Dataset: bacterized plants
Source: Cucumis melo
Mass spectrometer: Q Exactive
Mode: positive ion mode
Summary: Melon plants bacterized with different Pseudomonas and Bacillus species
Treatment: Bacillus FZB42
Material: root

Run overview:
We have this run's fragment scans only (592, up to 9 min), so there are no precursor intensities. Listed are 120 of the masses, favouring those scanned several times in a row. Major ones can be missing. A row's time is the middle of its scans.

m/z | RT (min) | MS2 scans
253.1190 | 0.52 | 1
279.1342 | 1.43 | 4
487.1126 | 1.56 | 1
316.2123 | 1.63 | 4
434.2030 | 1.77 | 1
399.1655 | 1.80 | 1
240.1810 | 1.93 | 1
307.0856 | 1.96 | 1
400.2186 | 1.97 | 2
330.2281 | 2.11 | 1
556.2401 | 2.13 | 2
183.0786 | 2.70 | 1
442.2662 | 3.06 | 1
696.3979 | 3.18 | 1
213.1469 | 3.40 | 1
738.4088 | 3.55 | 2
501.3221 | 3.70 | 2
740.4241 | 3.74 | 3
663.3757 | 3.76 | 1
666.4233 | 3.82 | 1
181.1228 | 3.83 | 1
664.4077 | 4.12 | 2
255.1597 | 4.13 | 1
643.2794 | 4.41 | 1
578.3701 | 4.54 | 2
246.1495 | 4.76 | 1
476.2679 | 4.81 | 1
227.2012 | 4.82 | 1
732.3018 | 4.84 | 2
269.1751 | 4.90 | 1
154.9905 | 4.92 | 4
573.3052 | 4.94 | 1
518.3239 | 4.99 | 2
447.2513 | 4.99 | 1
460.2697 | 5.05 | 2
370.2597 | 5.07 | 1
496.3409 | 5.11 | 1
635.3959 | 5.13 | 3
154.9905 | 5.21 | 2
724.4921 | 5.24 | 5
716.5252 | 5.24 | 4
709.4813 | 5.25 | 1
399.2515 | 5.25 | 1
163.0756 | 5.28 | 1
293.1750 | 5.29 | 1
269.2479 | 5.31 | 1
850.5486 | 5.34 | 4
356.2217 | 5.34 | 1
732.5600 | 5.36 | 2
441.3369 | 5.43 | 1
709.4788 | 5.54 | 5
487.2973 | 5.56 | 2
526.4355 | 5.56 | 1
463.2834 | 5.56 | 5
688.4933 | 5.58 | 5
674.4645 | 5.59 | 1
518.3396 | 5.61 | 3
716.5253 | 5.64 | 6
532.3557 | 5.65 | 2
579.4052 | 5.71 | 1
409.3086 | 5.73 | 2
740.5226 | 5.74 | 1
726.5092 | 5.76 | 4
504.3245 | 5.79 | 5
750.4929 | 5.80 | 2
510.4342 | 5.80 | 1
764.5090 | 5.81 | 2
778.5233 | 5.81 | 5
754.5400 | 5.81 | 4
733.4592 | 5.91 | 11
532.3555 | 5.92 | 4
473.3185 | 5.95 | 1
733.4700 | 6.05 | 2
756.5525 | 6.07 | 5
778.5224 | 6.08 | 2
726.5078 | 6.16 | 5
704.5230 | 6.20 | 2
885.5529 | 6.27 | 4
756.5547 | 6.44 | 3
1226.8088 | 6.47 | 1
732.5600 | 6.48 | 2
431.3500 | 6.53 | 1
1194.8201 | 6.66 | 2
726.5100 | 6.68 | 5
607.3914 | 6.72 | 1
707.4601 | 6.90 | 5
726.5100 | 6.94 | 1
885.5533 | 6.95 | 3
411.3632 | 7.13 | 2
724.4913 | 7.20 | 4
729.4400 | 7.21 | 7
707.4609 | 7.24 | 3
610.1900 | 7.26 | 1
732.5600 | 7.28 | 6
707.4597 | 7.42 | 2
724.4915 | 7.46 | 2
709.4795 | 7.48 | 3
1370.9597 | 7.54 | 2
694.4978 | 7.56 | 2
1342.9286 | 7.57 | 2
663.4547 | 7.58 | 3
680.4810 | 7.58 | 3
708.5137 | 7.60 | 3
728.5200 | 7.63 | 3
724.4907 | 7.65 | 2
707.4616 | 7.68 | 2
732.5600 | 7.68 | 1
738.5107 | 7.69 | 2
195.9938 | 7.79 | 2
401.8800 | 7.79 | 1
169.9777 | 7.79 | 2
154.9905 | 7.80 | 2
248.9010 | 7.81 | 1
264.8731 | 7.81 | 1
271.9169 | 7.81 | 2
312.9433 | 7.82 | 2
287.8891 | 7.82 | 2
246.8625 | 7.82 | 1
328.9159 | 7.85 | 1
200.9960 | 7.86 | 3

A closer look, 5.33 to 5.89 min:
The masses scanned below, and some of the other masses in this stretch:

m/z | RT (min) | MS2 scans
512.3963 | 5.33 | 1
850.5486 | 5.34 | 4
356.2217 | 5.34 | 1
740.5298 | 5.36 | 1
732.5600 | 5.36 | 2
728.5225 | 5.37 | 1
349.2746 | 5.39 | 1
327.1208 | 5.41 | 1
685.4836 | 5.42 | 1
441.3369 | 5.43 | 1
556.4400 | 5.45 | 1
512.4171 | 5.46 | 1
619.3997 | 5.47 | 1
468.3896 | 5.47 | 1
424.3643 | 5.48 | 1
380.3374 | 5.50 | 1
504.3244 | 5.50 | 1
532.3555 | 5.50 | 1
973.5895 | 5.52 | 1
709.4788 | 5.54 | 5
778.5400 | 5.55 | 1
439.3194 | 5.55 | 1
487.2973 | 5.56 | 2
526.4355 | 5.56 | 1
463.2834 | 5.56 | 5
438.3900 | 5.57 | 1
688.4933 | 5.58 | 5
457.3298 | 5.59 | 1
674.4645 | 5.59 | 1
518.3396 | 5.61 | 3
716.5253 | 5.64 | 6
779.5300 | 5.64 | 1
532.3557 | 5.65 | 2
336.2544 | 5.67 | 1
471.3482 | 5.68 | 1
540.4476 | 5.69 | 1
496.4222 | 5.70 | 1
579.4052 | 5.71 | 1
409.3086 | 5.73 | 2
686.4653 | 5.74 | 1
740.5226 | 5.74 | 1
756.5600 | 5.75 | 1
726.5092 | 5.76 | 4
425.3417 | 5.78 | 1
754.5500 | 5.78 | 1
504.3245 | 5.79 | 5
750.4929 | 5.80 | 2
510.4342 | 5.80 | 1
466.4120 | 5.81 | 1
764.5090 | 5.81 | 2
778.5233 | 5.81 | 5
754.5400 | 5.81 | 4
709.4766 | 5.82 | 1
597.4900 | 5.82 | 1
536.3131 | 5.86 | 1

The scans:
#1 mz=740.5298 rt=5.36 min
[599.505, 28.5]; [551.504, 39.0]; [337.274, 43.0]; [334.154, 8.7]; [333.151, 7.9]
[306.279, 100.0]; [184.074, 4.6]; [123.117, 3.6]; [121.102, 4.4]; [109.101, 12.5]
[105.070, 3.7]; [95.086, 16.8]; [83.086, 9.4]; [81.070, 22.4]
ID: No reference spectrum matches. Ranked ion formulas (unconfirmed): C39H75NNaO10+ 0.15. By mass alone: 109.101 C8H13+, 95.086 C7H11+, 83.086 C6H11+, 81.070 C6H9+.

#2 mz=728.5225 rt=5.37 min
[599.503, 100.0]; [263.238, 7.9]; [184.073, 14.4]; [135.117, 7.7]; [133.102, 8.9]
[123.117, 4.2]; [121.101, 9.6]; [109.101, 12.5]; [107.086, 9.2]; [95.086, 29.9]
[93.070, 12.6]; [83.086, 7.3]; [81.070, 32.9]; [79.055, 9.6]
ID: Tentative composition C40H75NO8P+. (p = 0.85). Likely class: Glycerophospholipids.
Fragment ions:
  599.503 = C39H67O4+
  263.238 = C18H31O+
  184.073 = C5H15NO4P+
  135.117 = C10H15+
  133.102 = C10H13+
  123.117 = C9H15+
  121.101 = C9H13+
  109.101 = C8H13+
  107.086 = C8H11+
  95.086 = C7H11+
  93.070 = C7H9+
  83.086 = C6H11+
  81.070 = C6H9+
  79.055 = C6H7+

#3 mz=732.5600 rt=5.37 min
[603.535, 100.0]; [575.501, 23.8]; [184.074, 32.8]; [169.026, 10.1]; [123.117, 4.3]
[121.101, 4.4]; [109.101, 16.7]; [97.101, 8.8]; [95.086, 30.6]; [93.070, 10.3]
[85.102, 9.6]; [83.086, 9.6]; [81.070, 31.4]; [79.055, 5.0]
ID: Tentative composition C40H79NO8P+. (p = 0.83). Likely class: Glycerophospholipids. A better scan would help confirm this.
Fragment ions:
  603.535 = C39H71O4+
  575.501 = C37H67O4+
  184.074 = C5H15NO4P+
  169.026 = C4H10O5P+
  123.117 = C9H15+
  121.101 = C9H13+
  109.101 = C8H13+
  97.101 = C7H13+
  95.086 = C7H11+
  93.070 = C7H9+
  85.102 = C6H13+
  83.086 = C6H11+
  81.070 = C6H9+
  79.055 = C6H7+

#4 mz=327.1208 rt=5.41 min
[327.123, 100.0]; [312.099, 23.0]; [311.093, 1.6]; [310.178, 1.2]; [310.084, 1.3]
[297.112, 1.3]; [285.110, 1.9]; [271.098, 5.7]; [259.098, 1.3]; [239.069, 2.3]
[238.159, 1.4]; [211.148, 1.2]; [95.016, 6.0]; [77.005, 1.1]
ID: Likely formula C19H18O5 ([M+H]+, ion C19H19O5+). (p = 0.80).
Fragment ions:
  327.123 = precursor
  312.099 = C18H16O5+•
  311.093 = C18H15O5+ (loss of CH4)
  297.112 = C18H17O4+ (loss of CH2O)
  271.098 = C16H15O4+ (loss of C3H4O)
  259.098 = C15H15O4+ (loss of C4H4O)
  211.148 = C16H19+ (loss of C3O5)

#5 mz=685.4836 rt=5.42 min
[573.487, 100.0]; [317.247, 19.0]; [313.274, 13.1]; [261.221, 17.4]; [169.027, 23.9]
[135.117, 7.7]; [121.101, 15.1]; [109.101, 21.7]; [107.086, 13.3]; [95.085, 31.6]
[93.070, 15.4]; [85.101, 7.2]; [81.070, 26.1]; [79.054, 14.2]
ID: [M+H]+ of C38H69O8P; a weak lead is CCC=CCC=CCC=CCCCCCCCC(=O)OC(COC(=O)CCCCCCCCCCCCCCC)COP(=O)(O)OC or something close to it. (p = 0.56).
Fragment ions:
  573.487 = C37H65O4+ (loss of CH5O4P)
  317.247 = C21H33O2+
  313.274 = C19H37O3+
  261.221 = C18H29O+
  169.027 = C4H10O5P+
  135.117 = C10H15+
  121.101 = C9H13+
  109.101 = C8H13+
  107.086 = C8H11+
  95.085 = C7H11+
  93.070 = C7H9+
  85.101 = C6H13+
  81.070 = C6H9+
  79.054 = C6H7+

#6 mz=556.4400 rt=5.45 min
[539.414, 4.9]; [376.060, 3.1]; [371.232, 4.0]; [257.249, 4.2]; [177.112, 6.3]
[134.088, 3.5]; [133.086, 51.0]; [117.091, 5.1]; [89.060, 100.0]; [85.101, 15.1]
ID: [M+NH4]+ of C28H58O9; a weak lead is Octaethylene glycol monododecyl ether, CCCCCCCCCCCCOCCOCCOCCOCCOCCOCCOCCOCCO or something close to it. (p = 0.57). Likely class: Organooxygen compounds.
Fragment ions:
  539.414 = C28H59O9+ (loss of NH3)
  257.249 = C16H33O2+
  177.112 = C8H17O4+
  133.086 = C6H13O3+
  117.091 = C6H13O2+
  89.060 = C4H9O2+
  85.101 = C6H13+

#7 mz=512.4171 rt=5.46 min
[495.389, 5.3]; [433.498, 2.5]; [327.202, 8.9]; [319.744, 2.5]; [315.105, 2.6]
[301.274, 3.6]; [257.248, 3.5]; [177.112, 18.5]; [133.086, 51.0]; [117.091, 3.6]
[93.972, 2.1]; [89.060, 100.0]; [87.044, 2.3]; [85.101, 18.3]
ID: [M+NH4]+ of C26H54O8; a weak lead is Dodecylheptaglycol, CCCCCCCCCCCCOCCOCCOCCOCCOCCOCCOCCO or something close to it. (p = 0.70). Likely class: Organooxygen compounds.
Fragment ions:
  495.389 = C26H55O8+ (loss of NH3)
  327.202 = C14H31O8+ (loss of C12H27N)
  177.112 = C8H17O4+
  133.086 = C6H13O3+
  89.060 = C4H9O2+
  85.101 = C6H13+

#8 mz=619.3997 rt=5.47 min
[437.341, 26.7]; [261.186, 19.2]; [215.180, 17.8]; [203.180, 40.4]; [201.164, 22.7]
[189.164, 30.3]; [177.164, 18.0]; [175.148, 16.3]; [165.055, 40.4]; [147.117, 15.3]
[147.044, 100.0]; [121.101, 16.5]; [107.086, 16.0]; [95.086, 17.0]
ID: [M+H]+ of C39H54O6; a weak lead is 3-O-cis-Coumaroylmaslinic acid, CC1(C)CCC2(C(=O)O)CCC3(C)C(=CCC4C5(C)CC(O)C(OC(=O)C=Cc6ccc(O)cc6)C(C)(C)C5CCC43C)C2C1 or something close to it. (p = 0.52). Likely class: Prenol lipids.
Candidates for C39H54O6 [M+H]+, with the chance of each:
  3-O-cis-Coumaroylmaslinic acid, CC1(C)CCC2(C(=O)O)CCC3(C)C(=CCC4C5(C)CC(O)C(OC(=O)C=Cc6ccc(O)cc6)C(C)(C)C5CCC43C)C2C1: 0.17
  CC1CCC2(C(=O)O)CCC3(C)C(=CCC4C5(C)CC(O)C(OC(=O)C=Cc6ccc(O)cc6)C(C)(C)C5CCC43C)C2C1C: 0.09
  something else: 0.74
Fragment ions:
  437.341 = C30H45O2+ (loss of C9H10O4)
  261.186 = C17H25O2+
  215.180 = C16H23+
  203.180 = C15H23+
  201.164 = C15H21+
  189.164 = C14H21+
  177.164 = C13H21+
  175.148 = C13H19+
  165.055 = C9H9O3+
  147.117 = C11H15+
  147.044 = C9H7O2+
  121.101 = C9H13+
  107.086 = C8H11+
  95.086 = C7H11+

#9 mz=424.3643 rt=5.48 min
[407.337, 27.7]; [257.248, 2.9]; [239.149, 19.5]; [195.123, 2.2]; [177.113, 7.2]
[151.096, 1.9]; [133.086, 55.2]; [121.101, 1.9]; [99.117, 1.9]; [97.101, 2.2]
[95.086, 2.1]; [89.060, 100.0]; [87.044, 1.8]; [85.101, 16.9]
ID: [M+NH4]+ of C22H46O6; probably Laureth-5, CCCCCCCCCCCCOCCOCCOCCOCCOCCO or a near isomer. (p = 0.82).
Fragment ions:
  407.337 = C22H47O6+ (loss of NH3)
  239.149 = C10H23O6+ (loss of C12H27N)
  85.101 = C6H13+

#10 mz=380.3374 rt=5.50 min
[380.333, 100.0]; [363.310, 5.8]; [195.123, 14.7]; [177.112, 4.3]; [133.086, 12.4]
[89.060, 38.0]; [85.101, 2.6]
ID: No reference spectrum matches. No confident formula. Neutral losses: NH3 to 363.310. By mass alone: 89.060 C4H9O2+, 85.101 C6H13+. Possible markers: 89.060 (polyethylene glycol unit).

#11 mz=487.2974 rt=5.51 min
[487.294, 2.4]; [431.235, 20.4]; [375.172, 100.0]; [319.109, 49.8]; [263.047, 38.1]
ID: [M+H]+ of C29H43O4P; best candidate, uncertain: CC(C)(C)c1cc2c(c(C(C)(C)C)c1)OP(=O)(O)Oc1c(cc(C(C)(C)C)cc1C(C)(C)C)C2. (p = 0.54). Likely class: Organic phosphoric acids and derivatives.
Candidates for C29H43O4P [M+H]+, with the chance of each:
  CC(C)(C)c1cc2c(c(C(C)(C)C)c1)OP(=O)(O)Oc1c(cc(C(C)(C)C)cc1C(C)(C)C)C2: 0.54
  CC(C)(C)c1ccc2c(C(C)(C)C)c1Cc1c(C(C)(C)C)ccc(c1C(C)(C)C)OP(=O)(O)O2: 0.04
  COP1(=O)Oc2c(cc(C(C)(C)C)cc2C(C)(C)C)-c2cc(C(C)(C)C)cc(C(C)(C)C)c2O1: 0.04
  CC(C)(C)c1cc2c(c(C(C)(C)C)c1)Cc1c(cc(C(C)(C)C)cc1C(C)(C)C)OP(=O)(O)O2: 0.04
  something else: 0.34
Fragment ions:
  487.294 = precursor
  431.235 = C25H36O4P+ (loss of C4H8)
  375.172 = C21H28O4P+ (loss of C8H16)
  319.109 = C17H20O4P+ (loss of C12H24)
  263.047 = C13H12O4P+

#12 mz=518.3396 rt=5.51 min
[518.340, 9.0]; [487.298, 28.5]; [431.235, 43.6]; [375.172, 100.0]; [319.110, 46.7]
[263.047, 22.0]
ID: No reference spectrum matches. Ranked ion formulas (unconfirmed): C30H49NO4P+ 0.28. Neutral losses: CH5N to 487.298.

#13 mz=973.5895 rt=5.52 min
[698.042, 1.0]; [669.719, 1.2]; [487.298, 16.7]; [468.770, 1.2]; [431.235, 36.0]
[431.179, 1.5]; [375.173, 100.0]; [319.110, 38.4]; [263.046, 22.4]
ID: Elutes with scan 11, and the two masses fit one molecule, C29H43O4P, as [M+H]+ there and [2M+H]+ here. That would make the ion C58H87O8P2+.
Fragment ions:
  375.173 = C21H28O4P+
  319.110 = C17H20O4P+
  263.046 = C13H12O4P+

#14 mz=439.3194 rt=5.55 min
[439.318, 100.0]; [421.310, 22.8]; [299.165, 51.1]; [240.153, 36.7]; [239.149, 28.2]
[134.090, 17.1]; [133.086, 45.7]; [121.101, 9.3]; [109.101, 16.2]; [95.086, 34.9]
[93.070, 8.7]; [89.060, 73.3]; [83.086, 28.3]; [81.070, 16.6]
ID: Likely formula C27H44O3 ([M+Na]+, ion C27H44NaO3+). (p = 0.94).
Fragment ions:
  439.318 = precursor
  421.310 = C27H42NaO2+ (loss of H2O)
  121.101 = C9H13+
  109.101 = C8H13+
  95.086 = C7H11+
  93.070 = C7H9+
  83.086 = C6H11+
  81.070 = C6H9+

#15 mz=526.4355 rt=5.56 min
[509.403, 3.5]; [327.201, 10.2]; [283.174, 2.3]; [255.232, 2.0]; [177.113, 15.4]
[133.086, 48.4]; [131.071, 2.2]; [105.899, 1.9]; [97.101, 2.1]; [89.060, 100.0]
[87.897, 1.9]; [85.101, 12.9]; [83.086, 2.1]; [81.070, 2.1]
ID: Likely formula C27H56O8 ([M+NH4]+, ion C27H60NO8+). (p = 0.97). Likely class: Organooxygen compounds.
Candidates for C27H56O8 [M+NH4]+, with the chance of each:
  CCCCCCCCCCCCCOCCOCCOCCOCCOCCOCCOCCO: 0.19
  CCCCCCCCCCCC(C)OCCOCCOCCOCCOCCOCCOCCO (in silico): 0.10
  something else: 0.71
Fragment ions:
  327.201 = C14H31O8+ (loss of C13H29N)
  85.101 = C6H13+

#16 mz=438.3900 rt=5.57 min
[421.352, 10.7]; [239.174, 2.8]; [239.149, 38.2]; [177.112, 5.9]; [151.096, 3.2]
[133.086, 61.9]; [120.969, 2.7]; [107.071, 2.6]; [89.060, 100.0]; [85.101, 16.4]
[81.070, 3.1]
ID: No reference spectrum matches. No confident formula. By mass alone: 89.060 C4H9O2+, 85.101 C6H13+. Possible markers: 89.060 (polyethylene glycol unit).

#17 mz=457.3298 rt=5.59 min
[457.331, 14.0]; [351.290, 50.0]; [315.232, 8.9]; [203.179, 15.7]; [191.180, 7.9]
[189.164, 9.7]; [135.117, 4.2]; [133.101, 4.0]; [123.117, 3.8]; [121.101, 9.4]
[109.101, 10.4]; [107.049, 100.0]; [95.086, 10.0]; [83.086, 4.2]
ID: Composition C29H45O4+; not identified further. (p = 0.97).
Fragment ions:
  457.331 = precursor
  351.290 = C22H39O3+ (loss of C7H6O)
  315.232 = C21H31O2+ (loss of C8H14O2)
  203.179 = C15H23+
  191.180 = C14H23+
  189.164 = C14H21+
  135.117 = C10H15+
  121.101 = C9H13+
  109.101 = C8H13+
  107.049 = C7H7O+
  95.086 = C7H11+
  83.086 = C6H11+

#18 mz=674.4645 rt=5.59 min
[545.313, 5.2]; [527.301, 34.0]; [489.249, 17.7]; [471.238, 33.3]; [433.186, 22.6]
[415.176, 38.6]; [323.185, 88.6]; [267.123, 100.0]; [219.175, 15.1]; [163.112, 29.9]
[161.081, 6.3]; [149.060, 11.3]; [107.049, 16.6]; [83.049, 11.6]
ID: Likely CC(C)(C)c1cc(CCC(=O)OCC(CO)(CO)COC(=O)CCc2cc(C(C)(C)C)c(O)c(C(C)(C)C)c2)cc(C(C)(C)C)c1O (C39H60O8, [M+NH4]+). (p = 0.77). Likely class: Benzene and substituted derivatives.
Candidates for C39H60O8 [M+NH4]+, with the chance of each:
  CC(C)(C)c1cc(CCC(=O)OCC(CO)(CO)COC(=O)CCc2cc(C(C)(C)C)c(O)c(C(C)(C)C)c2)cc(C(C)(C)C)c1O: 0.77
  something else: 0.23
Fragment ions:
  545.313 = C31H45O8+ (loss of C8H19N)
  489.249 = C27H37O8+ (loss of C12H27N)
  433.186 = C23H29O8+
  323.185 = C18H27O5+
  267.123 = C14H19O5+
  219.175 = C15H23O+ (piece *Cc1cc(C(C)(C)C)c(O)c(C(C)(C)C)c1)
  163.112 = C11H15O+
  161.081 = C7H13O4+
  149.060 = C9H9O2+
  107.049 = C7H7O+ hydroxybenzyl
  83.049 = C5H7O+

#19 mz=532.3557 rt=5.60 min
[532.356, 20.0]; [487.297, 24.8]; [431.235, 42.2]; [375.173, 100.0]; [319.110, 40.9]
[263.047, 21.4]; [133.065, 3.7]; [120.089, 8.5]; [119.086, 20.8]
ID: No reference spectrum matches. No confident formula. Neutral losses: C2H7N to 487.297. By mass alone: 119.086 C9H11+.

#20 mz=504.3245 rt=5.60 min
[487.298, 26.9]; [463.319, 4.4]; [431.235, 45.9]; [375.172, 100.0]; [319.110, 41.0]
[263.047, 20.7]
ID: [M+NH4]+ of C29H43O4P; best candidate, uncertain: CC(C)(C)c1cc2c(c(C(C)(C)C)c1)OP(=O)(O)Oc1c(cc(C(C)(C)C)cc1C(C)(C)C)C2. (p = 0.63).
Candidates for C29H43O4P [M+NH4]+, with the chance of each:
  CC(C)(C)c1cc2c(c(C(C)(C)C)c1)OP(=O)(O)Oc1c(cc(C(C)(C)C)cc1C(C)(C)C)C2: 0.63
  something else: 0.37
Fragment ions:
  487.298 = C29H44O4P+ (loss of NH3)
  431.235 = C25H36O4P+ (loss of C4H11N)
  375.172 = C21H28O4P+ (loss of C8H19N)
  319.110 = C17H20O4P+ (loss of C12H27N)
  263.047 = C13H12O4P+

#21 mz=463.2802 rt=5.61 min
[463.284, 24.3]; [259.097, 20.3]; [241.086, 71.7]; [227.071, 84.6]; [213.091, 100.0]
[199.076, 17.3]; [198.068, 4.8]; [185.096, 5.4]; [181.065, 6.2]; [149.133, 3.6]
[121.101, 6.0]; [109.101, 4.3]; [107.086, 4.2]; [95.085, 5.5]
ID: Likely siloxane background ion. A better scan would help confirm this. (p = 0.84)

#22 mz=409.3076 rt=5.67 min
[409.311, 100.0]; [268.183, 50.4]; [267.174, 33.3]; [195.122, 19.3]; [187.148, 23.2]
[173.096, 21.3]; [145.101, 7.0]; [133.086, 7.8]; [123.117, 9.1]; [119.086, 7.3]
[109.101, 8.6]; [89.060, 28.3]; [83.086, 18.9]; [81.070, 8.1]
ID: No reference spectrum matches. No confident formula. By mass alone: 145.101 C11H13+, 123.117 C9H15+, 119.086 C9H11+, 109.101 C8H13+, 89.060 C4H9O2+, 83.086 C6H11+, 81.070 C6H9+. Possible markers: 89.060 (polyethylene glycol unit).

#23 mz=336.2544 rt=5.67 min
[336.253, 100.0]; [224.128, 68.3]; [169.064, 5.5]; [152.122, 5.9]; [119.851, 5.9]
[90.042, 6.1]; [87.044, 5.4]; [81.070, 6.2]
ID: Tentative composition C20H34NO3+. (p = 0.84).
Fragment ions:
  336.253 = precursor
  224.128 = C12H18NO3+ (loss of C8H16)
  87.044 = C4H7O2+
  81.070 = C6H9+

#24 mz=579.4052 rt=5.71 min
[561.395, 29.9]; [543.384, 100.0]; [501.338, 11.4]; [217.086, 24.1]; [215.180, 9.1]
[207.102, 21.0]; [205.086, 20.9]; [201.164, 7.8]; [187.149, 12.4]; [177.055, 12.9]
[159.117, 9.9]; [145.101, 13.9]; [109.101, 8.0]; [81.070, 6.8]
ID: Tentative composition C37H55O5+. (p = 0.59).
Fragment ions:
  561.395 = C37H53O4+ (loss of H2O)
  543.384 = C37H51O3+ (loss of 2 H2O)
  501.338 = C34H45O3+
  217.086 = C13H13O3+
  215.180 = C16H23+
  207.102 = C12H15O3+
  205.086 = C12H13O3+
  201.164 = C15H21+
  187.149 = C14H19+
  177.055 = C10H9O3+
  159.117 = C12H15+
  145.101 = C11H13+
  109.101 = C8H13+
  81.070 = C6H9+

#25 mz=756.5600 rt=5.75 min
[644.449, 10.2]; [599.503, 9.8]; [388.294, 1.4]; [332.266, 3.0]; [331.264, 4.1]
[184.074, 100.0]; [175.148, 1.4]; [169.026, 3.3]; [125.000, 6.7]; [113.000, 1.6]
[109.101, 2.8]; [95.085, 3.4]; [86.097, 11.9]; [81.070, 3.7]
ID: Likely formula C42H78NO8P ([M+H]+, ion C42H79NO8P+). (p = 0.80). Likely class: Glycerophospholipids. A better scan would help confirm this.
Fragment ions:
  599.503 = C39H67O4+
  331.264 = C22H35O2+
  184.074 = C5H15NO4P+
  125.000 = C2H6O4P+
  86.097 = C5H12N+

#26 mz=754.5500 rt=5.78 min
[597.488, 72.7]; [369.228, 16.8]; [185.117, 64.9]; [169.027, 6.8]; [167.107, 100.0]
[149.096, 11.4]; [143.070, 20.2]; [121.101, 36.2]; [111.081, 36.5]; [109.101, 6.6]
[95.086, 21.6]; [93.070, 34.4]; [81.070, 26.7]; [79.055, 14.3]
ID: Tentative composition C42H76NO10+. (p = 0.56).
Candidates for C42H72O10 [M+NH4]+, with the chance of each:
  CCC(C(=O)O)C1CCC(C)C(C(C)C(O)C(C)C(=O)C(CC)C2OC3(CCCC4(CCC(C)(C5CCC(O)(CC)C(C)O5)O4)O3)C(C)CC2C)O1: 0.21
  CCCCCC(OC(C)O)C1(C)CCC2(CC=CC3(OC(C(CC)C(=O)C(C)C(O)C(C)C4OC(C(CC)C(=O)O)CCC4C)C(C)CC3C)O2)O1: 0.03
  something else: 0.76
Fragment ions:
  597.488 = C39H65O4+
  369.228 = C20H33O6+
  185.117 = C10H17O3+
  167.107 = C10H15O2+
  149.096 = C10H13O+
  143.070 = C7H11O3+
  121.101 = C9H13+
  111.081 = C7H11O+
  109.101 = C8H13+
  95.086 = C7H11+
  93.070 = C7H9+
  81.070 = C6H9+
  79.055 = C6H7+

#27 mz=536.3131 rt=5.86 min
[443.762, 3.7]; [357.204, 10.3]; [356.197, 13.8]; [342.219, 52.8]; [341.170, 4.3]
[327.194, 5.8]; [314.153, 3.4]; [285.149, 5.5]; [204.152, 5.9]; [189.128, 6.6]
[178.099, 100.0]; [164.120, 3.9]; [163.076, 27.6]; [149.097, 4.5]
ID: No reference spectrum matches. Ranked ion formulas (unconfirmed): C31H42N3O5+ 0.27.

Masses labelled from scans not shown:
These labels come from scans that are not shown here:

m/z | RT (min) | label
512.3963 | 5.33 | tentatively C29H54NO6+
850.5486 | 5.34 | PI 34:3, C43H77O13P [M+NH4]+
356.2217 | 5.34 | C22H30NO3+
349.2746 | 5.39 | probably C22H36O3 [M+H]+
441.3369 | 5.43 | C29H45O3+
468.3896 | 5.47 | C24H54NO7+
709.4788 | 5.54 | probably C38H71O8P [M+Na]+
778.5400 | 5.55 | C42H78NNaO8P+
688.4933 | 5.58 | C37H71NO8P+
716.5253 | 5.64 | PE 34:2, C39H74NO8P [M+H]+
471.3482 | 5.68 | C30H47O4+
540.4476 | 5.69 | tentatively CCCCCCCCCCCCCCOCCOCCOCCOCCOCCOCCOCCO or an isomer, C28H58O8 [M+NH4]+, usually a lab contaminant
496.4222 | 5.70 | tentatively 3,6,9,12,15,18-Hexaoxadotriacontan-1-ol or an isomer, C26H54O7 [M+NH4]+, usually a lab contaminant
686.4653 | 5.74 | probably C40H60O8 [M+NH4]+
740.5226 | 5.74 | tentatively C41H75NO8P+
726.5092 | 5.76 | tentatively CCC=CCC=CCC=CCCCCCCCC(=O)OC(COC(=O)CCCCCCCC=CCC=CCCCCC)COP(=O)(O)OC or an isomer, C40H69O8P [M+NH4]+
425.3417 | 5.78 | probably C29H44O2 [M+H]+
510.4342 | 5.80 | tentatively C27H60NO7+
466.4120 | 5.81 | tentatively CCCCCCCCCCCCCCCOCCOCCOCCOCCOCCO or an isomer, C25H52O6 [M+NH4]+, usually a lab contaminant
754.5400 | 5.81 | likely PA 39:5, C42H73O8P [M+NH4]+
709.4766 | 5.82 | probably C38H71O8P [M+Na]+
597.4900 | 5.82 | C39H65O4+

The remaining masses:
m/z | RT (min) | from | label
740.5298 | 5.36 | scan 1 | unknown
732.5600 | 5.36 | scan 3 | tentatively C40H79NO8P+
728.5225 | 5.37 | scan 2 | tentatively C40H75NO8P+
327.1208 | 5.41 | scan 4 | probably C19H18O5 [M+H]+
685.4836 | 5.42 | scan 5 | tentatively CCC=CCC=CCC=CCCCCCCCC(=O)OC(COC(=O)CCCCCCCCCCCCCCC)COP(=O)(O)OC or an isomer, C38H69O8P [M+H]+
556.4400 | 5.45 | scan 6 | tentatively Octaethylene glycol monododecyl ether or an isomer, C28H58O9 [M+NH4]+, usually a lab contaminant
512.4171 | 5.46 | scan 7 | tentatively Dodecylheptaglycol or an isomer, C26H54O8 [M+NH4]+, usually a lab contaminant
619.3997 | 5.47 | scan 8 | tentatively 3-O-cis-Coumaroylmaslinic acid or an isomer, C39H54O6 [M+H]+
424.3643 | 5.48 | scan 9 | likely Laureth-5 or an isomer, C22H46O6 [M+NH4]+, usually a lab contaminant
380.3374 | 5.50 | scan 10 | unknown
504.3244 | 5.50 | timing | probably [M+NH4]+ of the molecule that gives 487.2973 (C29H43O4P), usually a lab contaminant
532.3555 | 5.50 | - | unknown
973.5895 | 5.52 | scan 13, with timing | probably [2M+H]+ of the molecule that gives 487.2973 (C29H43O4P), usually a lab contaminant
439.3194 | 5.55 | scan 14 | probably C27H44O3 [M+Na]+
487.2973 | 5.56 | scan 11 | tentatively CC(C)(C)c1cc2c(c(C(C)(C)C)c1)OP(=O)(O)Oc1c(cc(C(C)(C)C)cc1C(C)(C)C)C2, C29H43O4P [M+H]+, usually a lab contaminant
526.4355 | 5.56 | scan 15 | probably C27H56O8 [M+NH4]+
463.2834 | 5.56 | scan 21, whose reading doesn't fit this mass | unknown
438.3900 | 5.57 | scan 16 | unknown
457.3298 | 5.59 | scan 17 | C29H45O4+
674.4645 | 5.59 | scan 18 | likely CC(C)(C)c1cc(CCC(=O)OCC(CO)(CO)COC(=O)CCc2cc(C(C)(C)C)c(O)c(C(C)(C)C)c2)cc(C(C)(C)C)c1O, C39H60O8 [M+NH4]+, usually a lab contaminant
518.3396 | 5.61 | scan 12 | unknown
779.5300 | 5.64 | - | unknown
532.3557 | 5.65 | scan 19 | unknown
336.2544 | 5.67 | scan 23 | tentatively C20H34NO3+
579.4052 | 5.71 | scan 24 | tentatively C37H55O5+
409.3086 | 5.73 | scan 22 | unknown
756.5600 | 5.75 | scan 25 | probably C42H78NO8P [M+H]+
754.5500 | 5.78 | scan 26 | tentatively C42H76NO10+
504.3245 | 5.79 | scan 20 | tentatively CC(C)(C)c1cc2c(c(C(C)(C)C)c1)OP(=O)(O)Oc1c(cc(C(C)(C)C)cc1C(C)(C)C)C2, C29H43O4P [M+NH4]+, usually a lab contaminant
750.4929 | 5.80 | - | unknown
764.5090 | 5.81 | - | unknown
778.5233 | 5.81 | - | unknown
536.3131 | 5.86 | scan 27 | unknown

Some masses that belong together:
- At 5.56 min, 3 masses probably come from one molecule, tentatively CC(C)(C)c1cc2c(c(C(C)(C)C)c1)OP(=O)(O)Oc1c(cc(C(C)(C)C)cc1C(C)(C)C)C2 (C29H43O4P), usually a lab contaminant: 487.2973 [M+H]+, 504.3244 [M+NH4]+ and 973.5895 [2M+H]+.